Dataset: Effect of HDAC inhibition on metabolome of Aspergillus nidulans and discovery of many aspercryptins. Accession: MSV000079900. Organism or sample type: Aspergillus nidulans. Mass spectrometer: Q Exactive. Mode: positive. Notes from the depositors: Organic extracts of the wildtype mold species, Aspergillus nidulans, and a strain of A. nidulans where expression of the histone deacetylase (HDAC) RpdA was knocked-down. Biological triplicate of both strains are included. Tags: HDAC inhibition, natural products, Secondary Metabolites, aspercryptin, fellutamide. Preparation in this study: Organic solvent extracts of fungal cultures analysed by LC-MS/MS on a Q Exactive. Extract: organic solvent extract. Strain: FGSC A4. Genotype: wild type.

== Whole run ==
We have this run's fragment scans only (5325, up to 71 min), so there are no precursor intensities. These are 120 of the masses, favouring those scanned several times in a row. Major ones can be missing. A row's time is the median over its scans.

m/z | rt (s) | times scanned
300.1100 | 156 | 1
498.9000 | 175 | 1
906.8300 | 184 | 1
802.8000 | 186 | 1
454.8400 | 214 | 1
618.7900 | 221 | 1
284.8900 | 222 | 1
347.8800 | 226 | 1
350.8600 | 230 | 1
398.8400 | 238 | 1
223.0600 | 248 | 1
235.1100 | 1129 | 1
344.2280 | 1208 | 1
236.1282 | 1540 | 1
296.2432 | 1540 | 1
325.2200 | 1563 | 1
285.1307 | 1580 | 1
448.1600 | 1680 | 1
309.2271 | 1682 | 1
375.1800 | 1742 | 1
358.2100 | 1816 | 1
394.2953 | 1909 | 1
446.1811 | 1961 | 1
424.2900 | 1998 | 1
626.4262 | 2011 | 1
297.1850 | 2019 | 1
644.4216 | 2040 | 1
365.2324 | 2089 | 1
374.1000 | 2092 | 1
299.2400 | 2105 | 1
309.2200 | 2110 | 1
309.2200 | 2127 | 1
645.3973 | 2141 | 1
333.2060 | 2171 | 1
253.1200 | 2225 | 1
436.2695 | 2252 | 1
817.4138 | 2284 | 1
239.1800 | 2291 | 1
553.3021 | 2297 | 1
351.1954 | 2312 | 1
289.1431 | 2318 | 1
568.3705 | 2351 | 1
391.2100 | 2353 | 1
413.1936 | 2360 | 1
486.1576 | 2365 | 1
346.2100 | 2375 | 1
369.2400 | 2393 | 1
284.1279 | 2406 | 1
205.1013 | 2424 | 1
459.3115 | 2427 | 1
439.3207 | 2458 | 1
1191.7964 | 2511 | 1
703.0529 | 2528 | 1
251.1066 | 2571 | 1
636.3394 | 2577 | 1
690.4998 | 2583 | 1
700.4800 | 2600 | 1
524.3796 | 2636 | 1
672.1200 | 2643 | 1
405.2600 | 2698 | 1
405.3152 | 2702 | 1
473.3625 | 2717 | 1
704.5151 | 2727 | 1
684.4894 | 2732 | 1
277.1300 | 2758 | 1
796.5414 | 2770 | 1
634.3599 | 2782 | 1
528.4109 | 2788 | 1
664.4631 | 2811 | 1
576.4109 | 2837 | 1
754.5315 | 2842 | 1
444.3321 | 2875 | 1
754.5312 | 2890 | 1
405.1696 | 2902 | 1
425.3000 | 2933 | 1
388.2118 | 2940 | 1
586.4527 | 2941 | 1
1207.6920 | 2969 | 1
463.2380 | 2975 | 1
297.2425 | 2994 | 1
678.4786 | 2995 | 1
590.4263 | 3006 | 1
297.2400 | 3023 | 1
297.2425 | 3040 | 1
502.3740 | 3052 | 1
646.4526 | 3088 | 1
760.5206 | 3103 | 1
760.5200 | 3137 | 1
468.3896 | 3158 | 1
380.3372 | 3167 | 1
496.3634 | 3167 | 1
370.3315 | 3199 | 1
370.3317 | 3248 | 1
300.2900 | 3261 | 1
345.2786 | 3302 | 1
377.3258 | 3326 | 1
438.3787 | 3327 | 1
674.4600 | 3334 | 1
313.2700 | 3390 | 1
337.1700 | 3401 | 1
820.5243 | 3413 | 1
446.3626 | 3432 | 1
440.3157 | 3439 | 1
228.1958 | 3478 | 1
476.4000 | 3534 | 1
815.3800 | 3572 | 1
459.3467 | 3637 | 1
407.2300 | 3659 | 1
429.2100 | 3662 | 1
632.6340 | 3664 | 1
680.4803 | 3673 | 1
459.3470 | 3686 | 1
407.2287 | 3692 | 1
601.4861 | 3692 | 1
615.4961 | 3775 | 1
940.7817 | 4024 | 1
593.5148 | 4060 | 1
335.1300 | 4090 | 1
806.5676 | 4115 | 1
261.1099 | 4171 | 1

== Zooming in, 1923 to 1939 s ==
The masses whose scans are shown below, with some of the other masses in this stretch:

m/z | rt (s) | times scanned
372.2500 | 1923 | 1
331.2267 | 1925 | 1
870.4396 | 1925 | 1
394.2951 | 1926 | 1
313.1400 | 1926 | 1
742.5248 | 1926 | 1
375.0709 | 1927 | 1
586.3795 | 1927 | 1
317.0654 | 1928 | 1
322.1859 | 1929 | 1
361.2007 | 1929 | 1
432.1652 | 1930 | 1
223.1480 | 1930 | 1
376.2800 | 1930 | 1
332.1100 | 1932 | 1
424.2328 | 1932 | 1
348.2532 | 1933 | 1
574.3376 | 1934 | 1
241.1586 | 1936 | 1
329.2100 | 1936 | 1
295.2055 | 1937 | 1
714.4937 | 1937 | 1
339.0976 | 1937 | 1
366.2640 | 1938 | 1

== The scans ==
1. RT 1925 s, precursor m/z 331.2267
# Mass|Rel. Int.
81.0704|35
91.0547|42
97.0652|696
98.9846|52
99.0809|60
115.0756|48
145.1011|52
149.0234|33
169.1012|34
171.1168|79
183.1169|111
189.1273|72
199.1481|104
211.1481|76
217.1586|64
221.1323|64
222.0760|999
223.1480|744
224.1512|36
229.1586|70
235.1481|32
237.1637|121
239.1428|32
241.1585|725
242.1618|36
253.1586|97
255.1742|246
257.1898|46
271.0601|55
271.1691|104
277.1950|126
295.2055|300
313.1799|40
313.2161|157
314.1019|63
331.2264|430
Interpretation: Composition C21H31O3+; not identified further.
Assigned peaks: 91.0547 = C7H7+; 97.0652 = C6H9O+; 99.0809 = C6H11O+; 115.0756 = C6H11O2+; 145.1011 = C11H13+; 171.1168 = C13H15+; 183.1169 = C14H15+; 189.1273 = C13H17O+; 199.1481 = C15H19+; 211.1481 = C16H19+; 217.1586 = C15H21O+; 229.1586 = C16H21O+; 237.1637 = C18H21+; 241.1585 = C17H21O+; 253.1586 = C18H21O+; 255.1742 = C18H23O+; 257.1898 = C18H25O+; 271.1691 = C18H23O2+; 277.1950 = C21H25+; 295.2055 = C21H27O+; 313.2161 = C21H29O2+; 331.2264 = C21H31O3+ precursor

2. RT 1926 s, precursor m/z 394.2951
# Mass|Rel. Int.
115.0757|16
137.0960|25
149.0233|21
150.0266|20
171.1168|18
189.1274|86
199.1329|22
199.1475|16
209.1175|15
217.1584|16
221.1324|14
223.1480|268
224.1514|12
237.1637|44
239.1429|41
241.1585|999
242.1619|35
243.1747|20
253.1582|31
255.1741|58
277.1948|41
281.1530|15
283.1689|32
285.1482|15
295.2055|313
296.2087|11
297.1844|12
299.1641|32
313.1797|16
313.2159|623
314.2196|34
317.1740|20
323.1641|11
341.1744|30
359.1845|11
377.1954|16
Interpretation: C23H40NO4+; most likely C23H36O4 as [M+NH4]+. No structure assigned. Some main peaks are unassigned, so the spectrum may be mixed.

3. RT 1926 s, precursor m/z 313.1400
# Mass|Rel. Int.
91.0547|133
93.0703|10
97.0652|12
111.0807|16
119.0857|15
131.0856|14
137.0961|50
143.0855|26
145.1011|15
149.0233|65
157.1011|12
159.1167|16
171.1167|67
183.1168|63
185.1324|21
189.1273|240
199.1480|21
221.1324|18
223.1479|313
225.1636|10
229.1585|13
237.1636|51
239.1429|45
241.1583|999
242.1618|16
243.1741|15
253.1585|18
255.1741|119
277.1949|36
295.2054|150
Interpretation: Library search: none. No confident formula. Small ions: 171.1167 C13H15+, 91.0547 C7H7+.

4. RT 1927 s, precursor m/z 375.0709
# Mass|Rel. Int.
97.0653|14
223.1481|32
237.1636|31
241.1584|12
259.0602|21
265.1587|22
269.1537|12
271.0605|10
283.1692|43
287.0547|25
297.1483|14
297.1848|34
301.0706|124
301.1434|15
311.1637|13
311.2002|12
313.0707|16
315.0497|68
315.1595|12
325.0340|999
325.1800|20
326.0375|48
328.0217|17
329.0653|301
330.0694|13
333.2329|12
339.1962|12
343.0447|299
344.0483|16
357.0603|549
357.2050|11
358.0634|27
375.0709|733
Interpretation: C18H15O9+; most likely C18H14O9 as [M+H]+. No structure assigned.
Assigned peaks: 301.0706 = C16H13O6+; 315.0497 = C16H11O7+; 325.0340 = C17H9O7+; 329.0653 = C17H13O7+; 343.0447 = C17H11O8+; 357.0603 = C18H13O8+; 375.0709 = C18H15O9+ precursor

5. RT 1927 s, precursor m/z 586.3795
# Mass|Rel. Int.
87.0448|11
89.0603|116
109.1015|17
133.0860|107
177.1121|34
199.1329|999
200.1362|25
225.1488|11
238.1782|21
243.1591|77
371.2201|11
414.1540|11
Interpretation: C27H56NO12+; most likely C27H52O12 as [M+NH4]+. No structure assigned.
Assigned peaks: 89.0603 = C4H9O2+; 133.0860 = C6H13O3+; 199.1329 = C11H19O3+; 243.1591 = C13H23O4+

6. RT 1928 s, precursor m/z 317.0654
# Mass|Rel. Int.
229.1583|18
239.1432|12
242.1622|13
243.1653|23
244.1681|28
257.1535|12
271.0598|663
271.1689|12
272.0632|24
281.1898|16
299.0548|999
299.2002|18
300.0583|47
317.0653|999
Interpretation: Composition C16H13O7+; not identified further.
Assigned peaks: 271.0598 = C15H11O5+; 299.0548 = C16H11O6+; 317.0653 = C16H13O7+ precursor

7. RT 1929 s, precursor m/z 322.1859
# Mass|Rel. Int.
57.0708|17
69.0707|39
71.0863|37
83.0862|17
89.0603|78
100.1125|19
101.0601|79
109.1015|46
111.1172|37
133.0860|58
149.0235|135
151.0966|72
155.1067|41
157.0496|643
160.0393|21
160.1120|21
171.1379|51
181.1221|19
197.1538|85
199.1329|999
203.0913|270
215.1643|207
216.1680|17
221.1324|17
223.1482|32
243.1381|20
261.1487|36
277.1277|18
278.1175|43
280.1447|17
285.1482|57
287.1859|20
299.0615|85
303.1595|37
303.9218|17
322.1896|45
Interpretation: C14H28NO7+; most likely C14H24O7 as [M+NH4]+. No structure assigned.
Assigned peaks: 89.0603 = C4H9O2+; 101.0601 = C5H9O2+; 109.1015 = C8H13+; 133.0860 = C6H13O3+; 149.0235 = C8H5O3+; 151.0966 = C6H15O4+; 155.1067 = C9H15O2+; 157.0496 = C7H9O4+; 171.1379 = C10H19O2+; 197.1538 = C12H21O2+; 199.1329 = C11H19O3+; 203.0913 = C9H15O5+; 215.1643 = C12H23O3+; 322.1896 = C14H28NO7+ precursor

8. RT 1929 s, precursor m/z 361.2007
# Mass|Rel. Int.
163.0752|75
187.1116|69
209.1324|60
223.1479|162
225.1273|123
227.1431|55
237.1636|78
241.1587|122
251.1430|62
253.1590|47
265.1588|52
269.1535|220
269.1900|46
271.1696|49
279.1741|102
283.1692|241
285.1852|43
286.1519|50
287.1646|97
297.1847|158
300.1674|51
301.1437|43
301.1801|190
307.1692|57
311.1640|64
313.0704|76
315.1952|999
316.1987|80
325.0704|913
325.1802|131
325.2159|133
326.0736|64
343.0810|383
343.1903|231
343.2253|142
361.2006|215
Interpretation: Composition C21H29O5+; not identified further.
Assigned peaks: 163.0752 = C10H11O2+; 187.1116 = C13H15O+; 209.1324 = C16H17+; 223.1479 = C17H19+; 225.1273 = C16H17O+; 227.1431 = C16H19O+; 237.1636 = C18H21+; 241.1587 = C17H21O+; 251.1430 = C18H19O+; 253.1590 = C18H21O+; 265.1588 = C19H21O+; 269.1535 = C18H21O2+; 269.1900 = C19H25O+; 271.1696 = C18H23O2+; 279.1741 = C20H23O+; 283.1692 = C19H23O2+; 285.1852 = C19H25O2+; 287.1646 = C18H23O3+; 297.1847 = C20H25O2+; 301.1437 = C18H21O4+; 301.1801 = C19H25O3+; 307.1692 = C21H23O2+; 311.1640 = C20H23O3+; 315.1952 = C20H27O3+; 325.1802 = C21H25O3+; 343.1903 = C21H27O4+; 361.2006 = C21H29O5+ precursor

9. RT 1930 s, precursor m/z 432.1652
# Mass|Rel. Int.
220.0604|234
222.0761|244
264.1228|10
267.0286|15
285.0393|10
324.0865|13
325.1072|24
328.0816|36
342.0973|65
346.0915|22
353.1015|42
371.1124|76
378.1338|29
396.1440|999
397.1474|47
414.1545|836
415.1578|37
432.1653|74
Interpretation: C22H26NO8+; most likely C22H25NO8 as [M+H]+. No structure assigned.
Assigned peaks: 220.0604 = C11H10NO4+; 222.0761 = C11H12NO4+; 342.0973 = C18H16NO6+; 371.1124 = C20H19O7+; 396.1440 = C22H22NO6+; 414.1545 = C22H24NO7+; 432.1653 = C22H26NO8+ precursor

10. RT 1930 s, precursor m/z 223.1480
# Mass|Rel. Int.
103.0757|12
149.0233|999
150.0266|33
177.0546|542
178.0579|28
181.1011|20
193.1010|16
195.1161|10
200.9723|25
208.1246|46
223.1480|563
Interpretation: Tentative composition C17H19+. The call may need more than this one scan. Some main peaks are unassigned, so the spectrum may be mixed.

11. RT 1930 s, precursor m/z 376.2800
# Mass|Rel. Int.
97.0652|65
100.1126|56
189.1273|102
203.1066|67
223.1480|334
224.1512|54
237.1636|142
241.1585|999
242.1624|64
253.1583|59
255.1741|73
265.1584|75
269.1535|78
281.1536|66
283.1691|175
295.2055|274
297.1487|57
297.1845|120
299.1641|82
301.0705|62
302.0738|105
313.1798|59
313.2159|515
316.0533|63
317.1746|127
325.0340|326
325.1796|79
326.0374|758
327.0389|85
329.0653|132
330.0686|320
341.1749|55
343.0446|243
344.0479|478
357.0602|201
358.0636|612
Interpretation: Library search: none. No confident formula. Small ions: 100.1126 C6H14N+, 97.0652 C6H9O+.

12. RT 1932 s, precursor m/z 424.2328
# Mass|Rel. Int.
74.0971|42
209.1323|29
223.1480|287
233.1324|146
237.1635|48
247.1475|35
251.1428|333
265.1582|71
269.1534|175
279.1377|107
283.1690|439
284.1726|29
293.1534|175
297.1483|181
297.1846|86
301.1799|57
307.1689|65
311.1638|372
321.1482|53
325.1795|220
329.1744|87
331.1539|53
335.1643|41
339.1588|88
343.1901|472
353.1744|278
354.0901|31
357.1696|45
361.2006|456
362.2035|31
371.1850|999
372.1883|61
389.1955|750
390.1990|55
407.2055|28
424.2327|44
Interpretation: C22H34NO7+; most likely C22H30O7 as [M+NH4]+. No structure assigned.
Assigned peaks: 223.1480 = C17H19+; 233.1324 = C18H17+; 283.1690 = C19H23O2+; 293.1534 = C20H21O2+; 297.1483 = C19H21O3+; 301.1799 = C19H25O3+; 325.1795 = C21H25O3+; 329.1744 = C20H25O4+; 331.1539 = C19H23O5+; 335.1643 = C22H23O3+; 339.1588 = C21H23O4+; 343.1901 = C21H27O4+; 353.1744 = C22H25O4+; 357.1696 = C21H25O5+; 361.2006 = C21H29O5+; 371.1850 = C22H27O5+; 389.1955 = C22H29O6+; 424.2327 = C22H34NO7+ precursor
Possible structures for C22H30O7 [M+NH4]+ (probability): 0.18 C=C1CC23CC1(O)CCC2C1(C=O)CC(O)CC(C)(C(=O)OC)C1C3C(=O)OC; 0.05 C=C1C(O)C23CC1(O)CCC2C1(C=O)CCCC(C)(C(=O)OC)C1C3C(=O)OC; 0.05 C=C1CC23CC1(O)C(O)CC2C1(C=O)CCCC(C)(C(=O)OC)C1C3C(=O)OC; 0.04 C=C1CC23CC1(O)CCC2C1(C=O)CCC(O)C(C)(C(=O)OC)C1C3C(=O)OC; 0.68 something else

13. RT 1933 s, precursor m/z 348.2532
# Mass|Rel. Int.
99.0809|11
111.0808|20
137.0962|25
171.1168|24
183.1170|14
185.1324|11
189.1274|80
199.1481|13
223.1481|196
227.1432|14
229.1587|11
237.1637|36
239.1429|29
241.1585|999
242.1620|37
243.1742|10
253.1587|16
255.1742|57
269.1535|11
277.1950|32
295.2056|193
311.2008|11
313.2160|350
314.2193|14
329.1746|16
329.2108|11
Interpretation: C21H34NO3+; most likely C21H30O3 as [M+NH4]+. No structure assigned. Some main peaks are unassigned, so the spectrum may be mixed.

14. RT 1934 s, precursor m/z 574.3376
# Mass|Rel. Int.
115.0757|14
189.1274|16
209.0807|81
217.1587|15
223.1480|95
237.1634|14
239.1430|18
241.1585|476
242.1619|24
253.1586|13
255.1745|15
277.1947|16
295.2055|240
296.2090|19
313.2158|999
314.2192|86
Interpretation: Tentative composition C32H48NO8+.

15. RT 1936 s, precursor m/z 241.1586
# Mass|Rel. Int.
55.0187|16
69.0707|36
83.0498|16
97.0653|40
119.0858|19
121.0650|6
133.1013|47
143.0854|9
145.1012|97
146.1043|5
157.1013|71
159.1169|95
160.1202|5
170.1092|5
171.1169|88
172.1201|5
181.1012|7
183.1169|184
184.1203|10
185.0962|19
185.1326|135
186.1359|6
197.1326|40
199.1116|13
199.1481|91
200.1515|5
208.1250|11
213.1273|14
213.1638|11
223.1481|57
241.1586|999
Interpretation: Composition C17H21O+; not identified further.
Assigned peaks: 55.0187 = C3H3O+; 69.0707 = C5H9+; 83.0498 = C5H7O+; 97.0653 = C6H9O+; 119.0858 = C9H11+; 133.1013 = C10H13+; 143.0854 = C11H11+; 145.1012 = C11H13+; 157.1013 = C12H13+; 159.1169 = C12H15+; 171.1169 = C13H15+; 183.1169 = C14H15+; 185.0962 = C13H13O+; 185.1326 = C14H17+; 197.1326 = C15H17+; 199.1116 = C14H15O+; 199.1481 = C15H19+; 213.1273 = C15H17O+; 213.1638 = C16H21+; 223.1481 = C17H19+; 241.1586 = C17H21O+ precursor

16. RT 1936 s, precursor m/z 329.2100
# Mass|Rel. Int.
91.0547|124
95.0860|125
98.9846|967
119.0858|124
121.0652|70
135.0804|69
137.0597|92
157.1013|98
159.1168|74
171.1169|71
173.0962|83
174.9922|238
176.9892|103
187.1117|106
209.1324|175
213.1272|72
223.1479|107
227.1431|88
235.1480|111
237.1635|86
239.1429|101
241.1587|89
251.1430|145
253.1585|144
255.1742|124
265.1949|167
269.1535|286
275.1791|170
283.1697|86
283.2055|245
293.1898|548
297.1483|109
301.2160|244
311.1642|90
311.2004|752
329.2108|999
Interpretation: Composition C21H29O3+; not identified further.
Assigned peaks: 91.0547 = C7H7+; 95.0860 = C7H11+; 119.0858 = C9H11+; 121.0652 = C8H9O+; 135.0804 = C9H11O+; 137.0597 = C8H9O2+; 157.1013 = C12H13+; 159.1168 = C12H15+; 171.1169 = C13H15+; 173.0962 = C12H13O+; 187.1117 = C13H15O+; 209.1324 = C16H17+; 213.1272 = C15H17O+; 223.1479 = C17H19+; 227.1431 = C16H19O+; 235.1480 = C18H19+; 237.1635 = C18H21+; 239.1429 = C17H19O+; 241.1587 = C17H21O+; 251.1430 = C18H19O+; 253.1585 = C18H21O+; 255.1742 = C18H23O+; 265.1949 = C20H25+; 269.1535 = C18H21O2+; 283.1697 = C19H23O2+; 283.2055 = C20H27O+; 293.1898 = C21H25O+; 301.2160 = C20H29O2+; 311.2004 = C21H27O2+; 329.2108 = C21H29O3+ precursor

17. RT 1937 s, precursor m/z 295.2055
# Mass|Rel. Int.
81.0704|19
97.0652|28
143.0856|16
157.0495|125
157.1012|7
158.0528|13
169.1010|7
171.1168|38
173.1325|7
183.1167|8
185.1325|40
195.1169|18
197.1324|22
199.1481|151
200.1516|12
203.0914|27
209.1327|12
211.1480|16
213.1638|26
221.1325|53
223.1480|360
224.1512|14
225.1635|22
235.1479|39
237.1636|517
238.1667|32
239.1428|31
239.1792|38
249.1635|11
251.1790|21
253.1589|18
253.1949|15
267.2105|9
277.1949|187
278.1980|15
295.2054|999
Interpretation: Tentative composition C21H27O+.
Assigned peaks: 97.0652 = C6H9O+; 171.1168 = C13H15+; 185.1325 = C14H17+; 197.1324 = C15H17+; 199.1481 = C15H19+; 213.1638 = C16H21+; 221.1325 = C17H17+; 223.1480 = C17H19+; 225.1635 = C17H21+; 235.1479 = C18H19+; 237.1636 = C18H21+; 239.1428 = C17H19O+; 239.1792 = C18H23+; 277.1949 = C21H25+; 295.2054 = C21H27O+ precursor

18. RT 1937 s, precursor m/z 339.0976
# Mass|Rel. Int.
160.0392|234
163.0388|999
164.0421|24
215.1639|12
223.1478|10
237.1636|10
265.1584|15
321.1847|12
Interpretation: C18H15N2O5+; most likely C18H14N2O5 as [M+H]+. No structure assigned.
Assigned peaks: 160.0392 = C9H6NO2+; 163.0388 = C9H7O3+
Possible structures for C18H14N2O5 [M+H]+ (probability): 0.11 COC(=O)c1ccccc1C(=O)NCN1C(=O)c2ccccc2C1=O (in silico); 0.89 something else

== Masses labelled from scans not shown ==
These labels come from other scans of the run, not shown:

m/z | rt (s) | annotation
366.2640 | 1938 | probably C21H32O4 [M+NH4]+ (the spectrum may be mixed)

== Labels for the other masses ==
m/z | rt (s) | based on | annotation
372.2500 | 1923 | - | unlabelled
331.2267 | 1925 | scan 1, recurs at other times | C21H31O3+ (perhaps background, or a peak's tail)
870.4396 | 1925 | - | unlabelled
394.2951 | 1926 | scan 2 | probably C23H36O4 [M+NH4]+ (the spectrum may be mixed)
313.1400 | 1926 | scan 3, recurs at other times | unlabelled (perhaps background, or a peak's tail)
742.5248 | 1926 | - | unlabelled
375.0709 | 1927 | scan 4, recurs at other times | probably C18H14O9 [M+H]+ (perhaps background, or a peak's tail)
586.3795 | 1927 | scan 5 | probably C27H52O12 [M+NH4]+
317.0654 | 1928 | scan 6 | C16H13O7+
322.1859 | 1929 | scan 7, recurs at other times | probably C14H24O7 [M+NH4]+ (perhaps background, or a peak's tail)
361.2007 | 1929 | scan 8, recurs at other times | C21H29O5+ (perhaps background, or a peak's tail)
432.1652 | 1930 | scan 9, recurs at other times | probably C22H25NO8 [M+H]+ (perhaps background, or a peak's tail)
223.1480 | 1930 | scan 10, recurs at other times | tentatively C17H19+ (the spectrum may be mixed) (perhaps background, or a peak's tail)
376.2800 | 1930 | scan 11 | unlabelled
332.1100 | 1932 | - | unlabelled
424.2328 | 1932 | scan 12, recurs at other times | probably C22H30O7 [M+NH4]+ (perhaps background, or a peak's tail)
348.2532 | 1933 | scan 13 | probably C21H30O3 [M+NH4]+ (the spectrum may be mixed)
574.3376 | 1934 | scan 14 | tentatively C32H48NO8+
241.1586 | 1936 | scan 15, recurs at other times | C17H21O+ (perhaps background, or a peak's tail)
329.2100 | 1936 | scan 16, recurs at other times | C21H29O3+ (perhaps background, or a peak's tail)
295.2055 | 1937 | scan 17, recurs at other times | tentatively C21H27O+ (perhaps background, or a peak's tail)
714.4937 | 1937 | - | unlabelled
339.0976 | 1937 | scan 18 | probably C18H14N2O5 [M+H]+